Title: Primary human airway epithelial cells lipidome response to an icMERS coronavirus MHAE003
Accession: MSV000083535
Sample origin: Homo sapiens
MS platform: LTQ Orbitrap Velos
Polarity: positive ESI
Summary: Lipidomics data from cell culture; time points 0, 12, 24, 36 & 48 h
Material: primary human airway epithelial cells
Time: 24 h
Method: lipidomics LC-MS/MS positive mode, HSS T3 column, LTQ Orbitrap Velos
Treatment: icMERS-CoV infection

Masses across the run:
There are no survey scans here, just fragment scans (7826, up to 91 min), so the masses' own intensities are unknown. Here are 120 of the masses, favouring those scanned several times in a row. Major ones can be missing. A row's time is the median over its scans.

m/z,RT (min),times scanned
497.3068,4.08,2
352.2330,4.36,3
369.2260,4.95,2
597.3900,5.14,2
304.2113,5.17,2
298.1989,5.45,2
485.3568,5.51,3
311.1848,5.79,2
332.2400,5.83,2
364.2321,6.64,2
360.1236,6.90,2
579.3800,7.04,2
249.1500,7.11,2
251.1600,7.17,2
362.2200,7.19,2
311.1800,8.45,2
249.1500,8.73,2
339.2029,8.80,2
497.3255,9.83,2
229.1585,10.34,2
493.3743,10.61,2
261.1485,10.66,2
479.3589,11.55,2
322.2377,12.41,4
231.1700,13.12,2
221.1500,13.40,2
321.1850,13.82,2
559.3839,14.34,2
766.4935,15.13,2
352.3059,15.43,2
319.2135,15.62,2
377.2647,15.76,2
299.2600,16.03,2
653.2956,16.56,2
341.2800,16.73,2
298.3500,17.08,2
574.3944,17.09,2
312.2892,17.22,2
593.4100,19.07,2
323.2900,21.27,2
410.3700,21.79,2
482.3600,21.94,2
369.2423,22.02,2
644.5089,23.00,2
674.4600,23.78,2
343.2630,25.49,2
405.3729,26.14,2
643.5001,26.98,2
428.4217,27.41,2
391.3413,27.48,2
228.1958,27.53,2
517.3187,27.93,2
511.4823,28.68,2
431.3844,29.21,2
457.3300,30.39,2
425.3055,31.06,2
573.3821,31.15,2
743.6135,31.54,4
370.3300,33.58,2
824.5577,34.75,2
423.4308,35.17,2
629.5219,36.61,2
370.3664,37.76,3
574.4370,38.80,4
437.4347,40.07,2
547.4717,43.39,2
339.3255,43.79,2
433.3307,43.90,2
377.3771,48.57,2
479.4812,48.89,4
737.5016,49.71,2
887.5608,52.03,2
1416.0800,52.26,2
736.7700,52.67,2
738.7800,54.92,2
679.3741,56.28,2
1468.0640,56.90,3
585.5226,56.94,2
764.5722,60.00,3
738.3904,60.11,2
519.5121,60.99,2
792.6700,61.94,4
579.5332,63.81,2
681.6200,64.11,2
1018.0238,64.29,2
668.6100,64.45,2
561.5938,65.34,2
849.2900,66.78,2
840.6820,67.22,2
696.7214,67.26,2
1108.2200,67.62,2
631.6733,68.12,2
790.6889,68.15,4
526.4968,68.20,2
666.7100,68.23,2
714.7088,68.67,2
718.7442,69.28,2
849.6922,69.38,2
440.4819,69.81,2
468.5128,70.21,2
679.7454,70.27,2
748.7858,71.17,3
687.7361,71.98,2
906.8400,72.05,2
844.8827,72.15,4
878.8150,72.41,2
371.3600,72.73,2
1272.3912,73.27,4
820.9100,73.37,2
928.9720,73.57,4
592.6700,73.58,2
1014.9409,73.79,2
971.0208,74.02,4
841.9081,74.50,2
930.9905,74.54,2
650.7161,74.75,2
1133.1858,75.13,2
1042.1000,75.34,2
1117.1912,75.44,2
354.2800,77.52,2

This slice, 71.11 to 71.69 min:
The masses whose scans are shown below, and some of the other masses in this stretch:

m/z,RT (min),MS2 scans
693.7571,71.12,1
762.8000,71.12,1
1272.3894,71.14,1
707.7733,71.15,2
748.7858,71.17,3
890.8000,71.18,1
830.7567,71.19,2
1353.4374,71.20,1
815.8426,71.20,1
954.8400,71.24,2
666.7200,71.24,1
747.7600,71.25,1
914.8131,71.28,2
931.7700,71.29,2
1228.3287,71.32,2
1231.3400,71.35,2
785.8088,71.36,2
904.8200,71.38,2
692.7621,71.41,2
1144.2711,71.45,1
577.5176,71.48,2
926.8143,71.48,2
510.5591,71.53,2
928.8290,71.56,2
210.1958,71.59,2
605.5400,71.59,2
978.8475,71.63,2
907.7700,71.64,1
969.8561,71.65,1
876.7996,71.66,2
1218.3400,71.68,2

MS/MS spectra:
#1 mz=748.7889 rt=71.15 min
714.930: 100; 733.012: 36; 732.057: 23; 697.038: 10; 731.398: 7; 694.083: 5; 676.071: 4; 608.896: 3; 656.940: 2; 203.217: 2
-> Best ion formula, uncertain: C50H102NO2+. This scan alone may not settle the call. Some main peaks are unassigned, so the spectrum may be mixed.

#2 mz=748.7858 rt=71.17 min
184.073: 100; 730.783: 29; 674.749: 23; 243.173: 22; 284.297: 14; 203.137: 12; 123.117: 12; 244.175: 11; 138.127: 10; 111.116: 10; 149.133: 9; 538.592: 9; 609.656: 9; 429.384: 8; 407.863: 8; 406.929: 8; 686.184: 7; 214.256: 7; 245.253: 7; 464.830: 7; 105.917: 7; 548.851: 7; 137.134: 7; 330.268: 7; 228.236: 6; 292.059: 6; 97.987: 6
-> Fragments with one fitting formula: 149.133 C11H17+, 138.127 C9H16N+, 123.117 C9H15+, 111.116 C8H15+.

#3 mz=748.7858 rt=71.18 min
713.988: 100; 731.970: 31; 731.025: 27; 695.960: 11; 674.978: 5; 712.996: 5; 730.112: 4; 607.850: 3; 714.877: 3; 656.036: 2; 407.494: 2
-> Best ion formula, uncertain: C50H102NO2+. This scan alone may not settle the call. Some main peaks are unassigned, so the spectrum may be mixed.

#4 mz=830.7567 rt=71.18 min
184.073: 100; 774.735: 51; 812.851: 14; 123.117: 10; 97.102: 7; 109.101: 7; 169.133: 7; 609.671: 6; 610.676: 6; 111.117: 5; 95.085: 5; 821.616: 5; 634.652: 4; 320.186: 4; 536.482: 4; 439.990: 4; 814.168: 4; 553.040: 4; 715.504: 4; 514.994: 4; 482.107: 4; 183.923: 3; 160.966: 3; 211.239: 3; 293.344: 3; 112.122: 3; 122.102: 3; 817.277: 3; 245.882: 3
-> Fragments with one fitting formula: 123.117 C9H15+, 111.117 C8H15+, 109.101 C8H13+, 97.102 C7H13+.

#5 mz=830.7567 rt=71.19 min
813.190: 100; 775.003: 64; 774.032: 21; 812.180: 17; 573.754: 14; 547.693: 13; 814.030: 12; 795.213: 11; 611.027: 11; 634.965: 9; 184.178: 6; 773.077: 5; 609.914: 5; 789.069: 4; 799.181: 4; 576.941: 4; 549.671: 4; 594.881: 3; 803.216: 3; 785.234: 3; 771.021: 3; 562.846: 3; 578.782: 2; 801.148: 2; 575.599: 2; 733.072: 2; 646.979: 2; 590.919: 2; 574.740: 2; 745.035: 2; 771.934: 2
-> Best ion formula, uncertain: C53H100NO5+. This scan alone may not settle the call. Some main peaks are unassigned, so the spectrum may be mixed.

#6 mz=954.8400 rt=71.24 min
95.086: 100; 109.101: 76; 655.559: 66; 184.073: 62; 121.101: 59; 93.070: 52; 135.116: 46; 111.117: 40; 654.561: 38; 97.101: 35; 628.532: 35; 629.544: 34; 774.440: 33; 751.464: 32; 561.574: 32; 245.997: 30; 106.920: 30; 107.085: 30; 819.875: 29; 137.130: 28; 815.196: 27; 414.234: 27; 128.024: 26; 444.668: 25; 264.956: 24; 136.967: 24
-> Fragments with one fitting formula: 135.116 C10H15+, 121.101 C9H13+, 111.117 C8H15+, 109.101 C8H13+, 107.085 C8H11+, 97.101 C7H13+, 95.086 C7H11+, 93.070 C7H9+.

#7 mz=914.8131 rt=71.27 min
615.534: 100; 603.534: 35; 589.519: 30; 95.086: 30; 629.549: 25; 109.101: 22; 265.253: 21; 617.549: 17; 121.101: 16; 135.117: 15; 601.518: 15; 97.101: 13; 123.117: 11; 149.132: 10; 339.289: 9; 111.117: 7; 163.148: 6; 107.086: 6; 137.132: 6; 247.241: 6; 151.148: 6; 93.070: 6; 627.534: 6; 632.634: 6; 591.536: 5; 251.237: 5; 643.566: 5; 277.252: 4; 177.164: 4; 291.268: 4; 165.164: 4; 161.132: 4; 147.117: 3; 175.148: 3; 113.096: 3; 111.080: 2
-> Level 3: TG 55:4 | C58H104O6 | [M+NH4]+.
Peaks: 93.070 = C7H9+; 95.086 = C7H11+; 97.101 = C7H13+; 107.086 = C8H11+; 109.101 = C8H13+; 111.117 = C8H15+; 121.101 = C9H13+; 123.117 = C9H15+; 135.117 = C10H15+; 137.132 = C10H17+; 149.132 = C11H17+; 151.148 = C11H19+; 163.148 = C12H19+; 177.164 = C13H21+; 247.241 = C18H31+; 251.237 = C17H31O+; 265.253 = C18H33O+; 277.252 = C19H33O+; 339.289 = C21H39O3+; 589.519 = C38H69O4+; 591.536 = C38H71O4+; 601.518 = C39H69O4+; 603.534 = C39H71O4+; 615.534 = C40H71O4+; 617.549 = C40H73O4+; 627.534 = C41H71O4+; 629.549 = C41H73O4+; 632.634 = C42H82NO2+; 643.566 = C42H75O4+

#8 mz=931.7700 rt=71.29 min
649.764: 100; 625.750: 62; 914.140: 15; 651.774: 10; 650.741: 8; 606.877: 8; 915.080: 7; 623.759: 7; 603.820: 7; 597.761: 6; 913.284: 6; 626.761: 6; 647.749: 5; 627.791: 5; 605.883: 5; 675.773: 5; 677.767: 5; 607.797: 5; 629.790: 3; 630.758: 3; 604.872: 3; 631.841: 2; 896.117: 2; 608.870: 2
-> The ion is C59H104NaO6+. This scan alone may not settle the call.

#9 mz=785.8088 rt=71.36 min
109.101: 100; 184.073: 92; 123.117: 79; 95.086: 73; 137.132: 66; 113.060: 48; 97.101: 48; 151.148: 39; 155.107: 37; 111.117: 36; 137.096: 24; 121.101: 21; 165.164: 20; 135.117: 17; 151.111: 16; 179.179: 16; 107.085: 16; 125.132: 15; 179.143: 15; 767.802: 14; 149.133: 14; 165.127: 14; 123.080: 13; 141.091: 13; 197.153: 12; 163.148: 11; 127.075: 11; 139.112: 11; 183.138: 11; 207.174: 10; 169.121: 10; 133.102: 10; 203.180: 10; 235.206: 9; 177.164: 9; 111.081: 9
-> Mass differences fit H2O to 767.802. Fragments with one fitting formula: 165.164 C12H21+, 163.148 C12H19+, 151.148 C11H19+, 149.133 C11H17+, 139.112 C9H15O+, 137.132 C10H17+, 135.117 C10H15+, 133.102 C10H13+, 125.132 C9H17+, 123.117 C9H15+, 121.101 C9H13+, 111.117 C8H15+, 109.101 C8H13+, 107.085 C8H11+, 97.101 C7H13+, 95.086 C7H11+.

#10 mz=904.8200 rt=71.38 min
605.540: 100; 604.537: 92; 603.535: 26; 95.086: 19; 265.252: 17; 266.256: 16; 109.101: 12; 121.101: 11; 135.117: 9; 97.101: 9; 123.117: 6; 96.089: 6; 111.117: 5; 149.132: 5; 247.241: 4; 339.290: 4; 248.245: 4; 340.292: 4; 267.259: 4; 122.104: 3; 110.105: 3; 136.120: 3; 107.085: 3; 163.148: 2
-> Best ion formula, uncertain: C57H108NO6+. The selected precursor is its M+2 isotope peak. Confidence 0.77.

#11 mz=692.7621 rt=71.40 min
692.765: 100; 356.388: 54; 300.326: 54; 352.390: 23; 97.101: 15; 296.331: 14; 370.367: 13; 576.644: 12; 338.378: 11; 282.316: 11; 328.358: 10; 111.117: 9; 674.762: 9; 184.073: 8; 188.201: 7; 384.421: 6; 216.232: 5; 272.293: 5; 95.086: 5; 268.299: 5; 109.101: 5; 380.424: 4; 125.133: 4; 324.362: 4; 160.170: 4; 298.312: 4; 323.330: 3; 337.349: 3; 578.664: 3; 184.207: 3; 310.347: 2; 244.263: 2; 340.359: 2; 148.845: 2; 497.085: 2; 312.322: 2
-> Likely inorganic or metal-containing ion. This scan alone may not settle the call. Confidence 0.78.

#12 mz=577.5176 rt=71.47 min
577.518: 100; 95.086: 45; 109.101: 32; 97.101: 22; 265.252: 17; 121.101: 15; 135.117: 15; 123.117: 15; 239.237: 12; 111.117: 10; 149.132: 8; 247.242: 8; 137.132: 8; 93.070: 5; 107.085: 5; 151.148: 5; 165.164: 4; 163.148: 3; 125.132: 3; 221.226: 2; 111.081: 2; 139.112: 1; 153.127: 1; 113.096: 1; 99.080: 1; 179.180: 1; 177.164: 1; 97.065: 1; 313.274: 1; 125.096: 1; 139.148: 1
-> The ion is C37H69O4+. Confidence 1.00. Likely class: Glycerolipids.
Peaks: 93.070 = C7H9+; 95.086 = C7H11+; 97.101 = C7H13+; 107.085 = C8H11+; 109.101 = C8H13+; 111.117 = C8H15+; 121.101 = C9H13+; 123.117 = C9H15+; 125.132 = C9H17+; 135.117 = C10H15+; 137.132 = C10H17+; 149.132 = C11H17+; 151.148 = C11H19+; 163.148 = C12H19+; 165.164 = C12H21+; 221.226 = C16H29+; 239.237 = C16H31O+; 247.242 = C18H31+; 265.252 = C18H33O+; 577.518 = precursor

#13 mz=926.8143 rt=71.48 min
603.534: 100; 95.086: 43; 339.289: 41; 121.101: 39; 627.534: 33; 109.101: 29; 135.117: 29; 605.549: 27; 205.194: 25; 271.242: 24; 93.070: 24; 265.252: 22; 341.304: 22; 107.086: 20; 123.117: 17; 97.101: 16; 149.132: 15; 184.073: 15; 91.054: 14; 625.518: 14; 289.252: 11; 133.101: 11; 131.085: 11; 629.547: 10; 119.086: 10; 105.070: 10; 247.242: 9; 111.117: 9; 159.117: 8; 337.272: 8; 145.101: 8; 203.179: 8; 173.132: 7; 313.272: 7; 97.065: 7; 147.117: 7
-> Lipid: TG 56:5 (C59H104O6, [M+NH4]+). Sum composition; the individual chains are not resolved.
Peaks: 91.054 = C7H7+; 93.070 = C7H9+; 95.086 = C7H11+; 97.065 = C6H9O+; 97.101 = C7H13+; 105.070 = C8H9+; 107.086 = C8H11+; 109.101 = C8H13+; 111.117 = C8H15+; 119.086 = C9H11+; 121.101 = C9H13+; 123.117 = C9H15+; 131.085 = C10H11+; 133.101 = C10H13+; 135.117 = C10H15+; 145.101 = C11H13+; 147.117 = C11H15+; 149.132 = C11H17+; 159.117 = C12H15+; 173.132 = C13H17+; 203.179 = C15H23+; 205.194 = C15H25+; 247.242 = C18H31+; 265.252 = C18H33O+; 271.242 = C20H31+; 289.252 = C20H33O+; 313.272 = C19H37O3+; 337.272 = C21H37O3+; 339.289 = C21H39O3+; 341.304 = C21H41O3+; 603.534 = C39H71O4+; 605.549 = C39H73O4+; 625.518 = C41H69O4+; 627.534 = C41H71O4+; 629.547 = C41H73O4+

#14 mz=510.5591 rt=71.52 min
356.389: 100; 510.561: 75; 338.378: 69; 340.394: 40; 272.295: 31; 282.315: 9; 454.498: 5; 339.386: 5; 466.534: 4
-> C34H72NO+; most likely C34H72NO as [M]+. No structure assigned. Confidence 0.76.
Peaks: 272.295 = C17H38NO+; 282.315 = C19H40N+; 338.378 = C23H48N+; 340.394 = C23H50N+; 356.389 = C23H50NO+; 454.498 = C30H64NO+ (C4H8 lost); 466.534 = C32H68N+ (C2H4O lost); 510.561 = precursor
Candidates for C34H72NO [M]+, with the chance of each: 0.14 CCCCCCCCCCCCCCCCC[N+](CCO)(CCCC)CCCCCCCCCCC (in silico); 0.86 not listed

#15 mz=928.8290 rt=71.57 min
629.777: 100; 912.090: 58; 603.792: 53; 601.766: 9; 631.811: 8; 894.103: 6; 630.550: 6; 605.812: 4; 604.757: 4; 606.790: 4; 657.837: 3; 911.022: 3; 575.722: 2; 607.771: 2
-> Best ion formula, uncertain: C59H110NO6+.

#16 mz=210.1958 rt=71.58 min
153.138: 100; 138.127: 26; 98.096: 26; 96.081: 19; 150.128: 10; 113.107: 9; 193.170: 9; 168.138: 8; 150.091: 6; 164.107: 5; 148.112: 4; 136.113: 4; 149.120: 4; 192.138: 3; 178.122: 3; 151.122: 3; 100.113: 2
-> C12H24N3+; most likely C12H23N3 as [M+H]+. No structure assigned. Confidence 0.85.
Peaks: 96.081 = C6H10N+; 98.096 = C6H12N+; 113.107 = C6H13N2+ (C6H11N lost); 138.127 = C9H16N+ (C3H8N2 lost); 150.128 = C10H16N+ (C2H8N2 lost); 153.138 = C9H17N2+ (C3H7N lost); 193.170 = C12H21N2+ (NH3 lost)

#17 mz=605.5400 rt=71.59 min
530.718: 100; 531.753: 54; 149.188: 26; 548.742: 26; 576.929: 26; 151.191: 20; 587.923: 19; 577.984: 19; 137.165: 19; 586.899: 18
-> Likely inorganic or metal-containing ion. Confidence 0.65.

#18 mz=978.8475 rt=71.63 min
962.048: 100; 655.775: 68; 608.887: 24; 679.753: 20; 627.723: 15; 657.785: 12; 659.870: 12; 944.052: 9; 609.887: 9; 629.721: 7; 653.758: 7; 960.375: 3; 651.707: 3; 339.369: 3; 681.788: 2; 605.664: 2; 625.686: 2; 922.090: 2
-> Best ion formula, uncertain: C63H112NO6+. Some main peaks are unassigned, so the spectrum may be mixed.

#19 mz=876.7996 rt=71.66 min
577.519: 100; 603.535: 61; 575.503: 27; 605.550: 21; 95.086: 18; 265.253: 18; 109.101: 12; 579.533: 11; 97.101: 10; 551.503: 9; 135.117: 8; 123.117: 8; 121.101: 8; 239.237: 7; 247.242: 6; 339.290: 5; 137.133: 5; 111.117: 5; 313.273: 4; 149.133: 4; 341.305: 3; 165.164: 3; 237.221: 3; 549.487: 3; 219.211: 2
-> Lipid: TG 52:2 (C55H102O6, [M+NH4]+).
Peaks: 95.086 = C7H11+; 97.101 = C7H13+; 109.101 = C8H13+; 111.117 = C8H15+; 121.101 = C9H13+; 123.117 = C9H15+; 135.117 = C10H15+; 137.133 = C10H17+; 239.237 = C16H31O+; 247.242 = C18H31+; 265.253 = C18H33O+; 313.273 = C19H37O3+; 339.290 = C21H39O3+; 551.503 = C35H67O4+; 575.503 = C37H67O4+; 577.519 = C37H69O4+; 579.533 = C37H71O4+; 603.535 = C39H71O4+; 605.550 = C39H73O4+

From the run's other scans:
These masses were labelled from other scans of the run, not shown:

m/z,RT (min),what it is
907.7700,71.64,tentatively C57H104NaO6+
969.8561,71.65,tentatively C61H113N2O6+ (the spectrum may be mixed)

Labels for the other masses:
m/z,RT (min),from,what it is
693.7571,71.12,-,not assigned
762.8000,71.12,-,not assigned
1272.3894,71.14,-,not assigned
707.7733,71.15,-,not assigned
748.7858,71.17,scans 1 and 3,tentatively C50H102NO2+ (the spectrum may be mixed)
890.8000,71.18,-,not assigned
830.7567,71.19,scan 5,tentatively C53H100NO5+ (the spectrum may be mixed)
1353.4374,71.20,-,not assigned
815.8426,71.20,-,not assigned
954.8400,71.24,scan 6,not assigned
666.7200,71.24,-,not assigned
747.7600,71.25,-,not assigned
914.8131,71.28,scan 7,"TG 55:4, C58H104O6 [M+NH4]+"
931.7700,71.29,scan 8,probably C59H104NaO6+
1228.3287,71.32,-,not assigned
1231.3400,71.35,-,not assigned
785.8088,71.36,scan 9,not assigned
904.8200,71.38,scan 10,perhaps an isotope peak of C57H108NO6+
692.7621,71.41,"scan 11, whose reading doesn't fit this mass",not assigned
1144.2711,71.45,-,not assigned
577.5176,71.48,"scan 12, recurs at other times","C37H69O4+ (perhaps background, or a peak's tail)"
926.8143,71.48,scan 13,"TG 56:5, C59H104O6 [M+NH4]+"
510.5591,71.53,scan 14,probably C34H72NO [M]+
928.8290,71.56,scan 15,tentatively C59H110NO6+
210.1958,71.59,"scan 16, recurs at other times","probably C12H23N3 [M+H]+ (perhaps background, or a peak's tail)"
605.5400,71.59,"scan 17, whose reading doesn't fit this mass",not assigned
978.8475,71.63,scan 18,tentatively C63H112NO6+ (the spectrum may be mixed)
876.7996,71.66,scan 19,"TG 52:2, C55H102O6 [M+NH4]+"
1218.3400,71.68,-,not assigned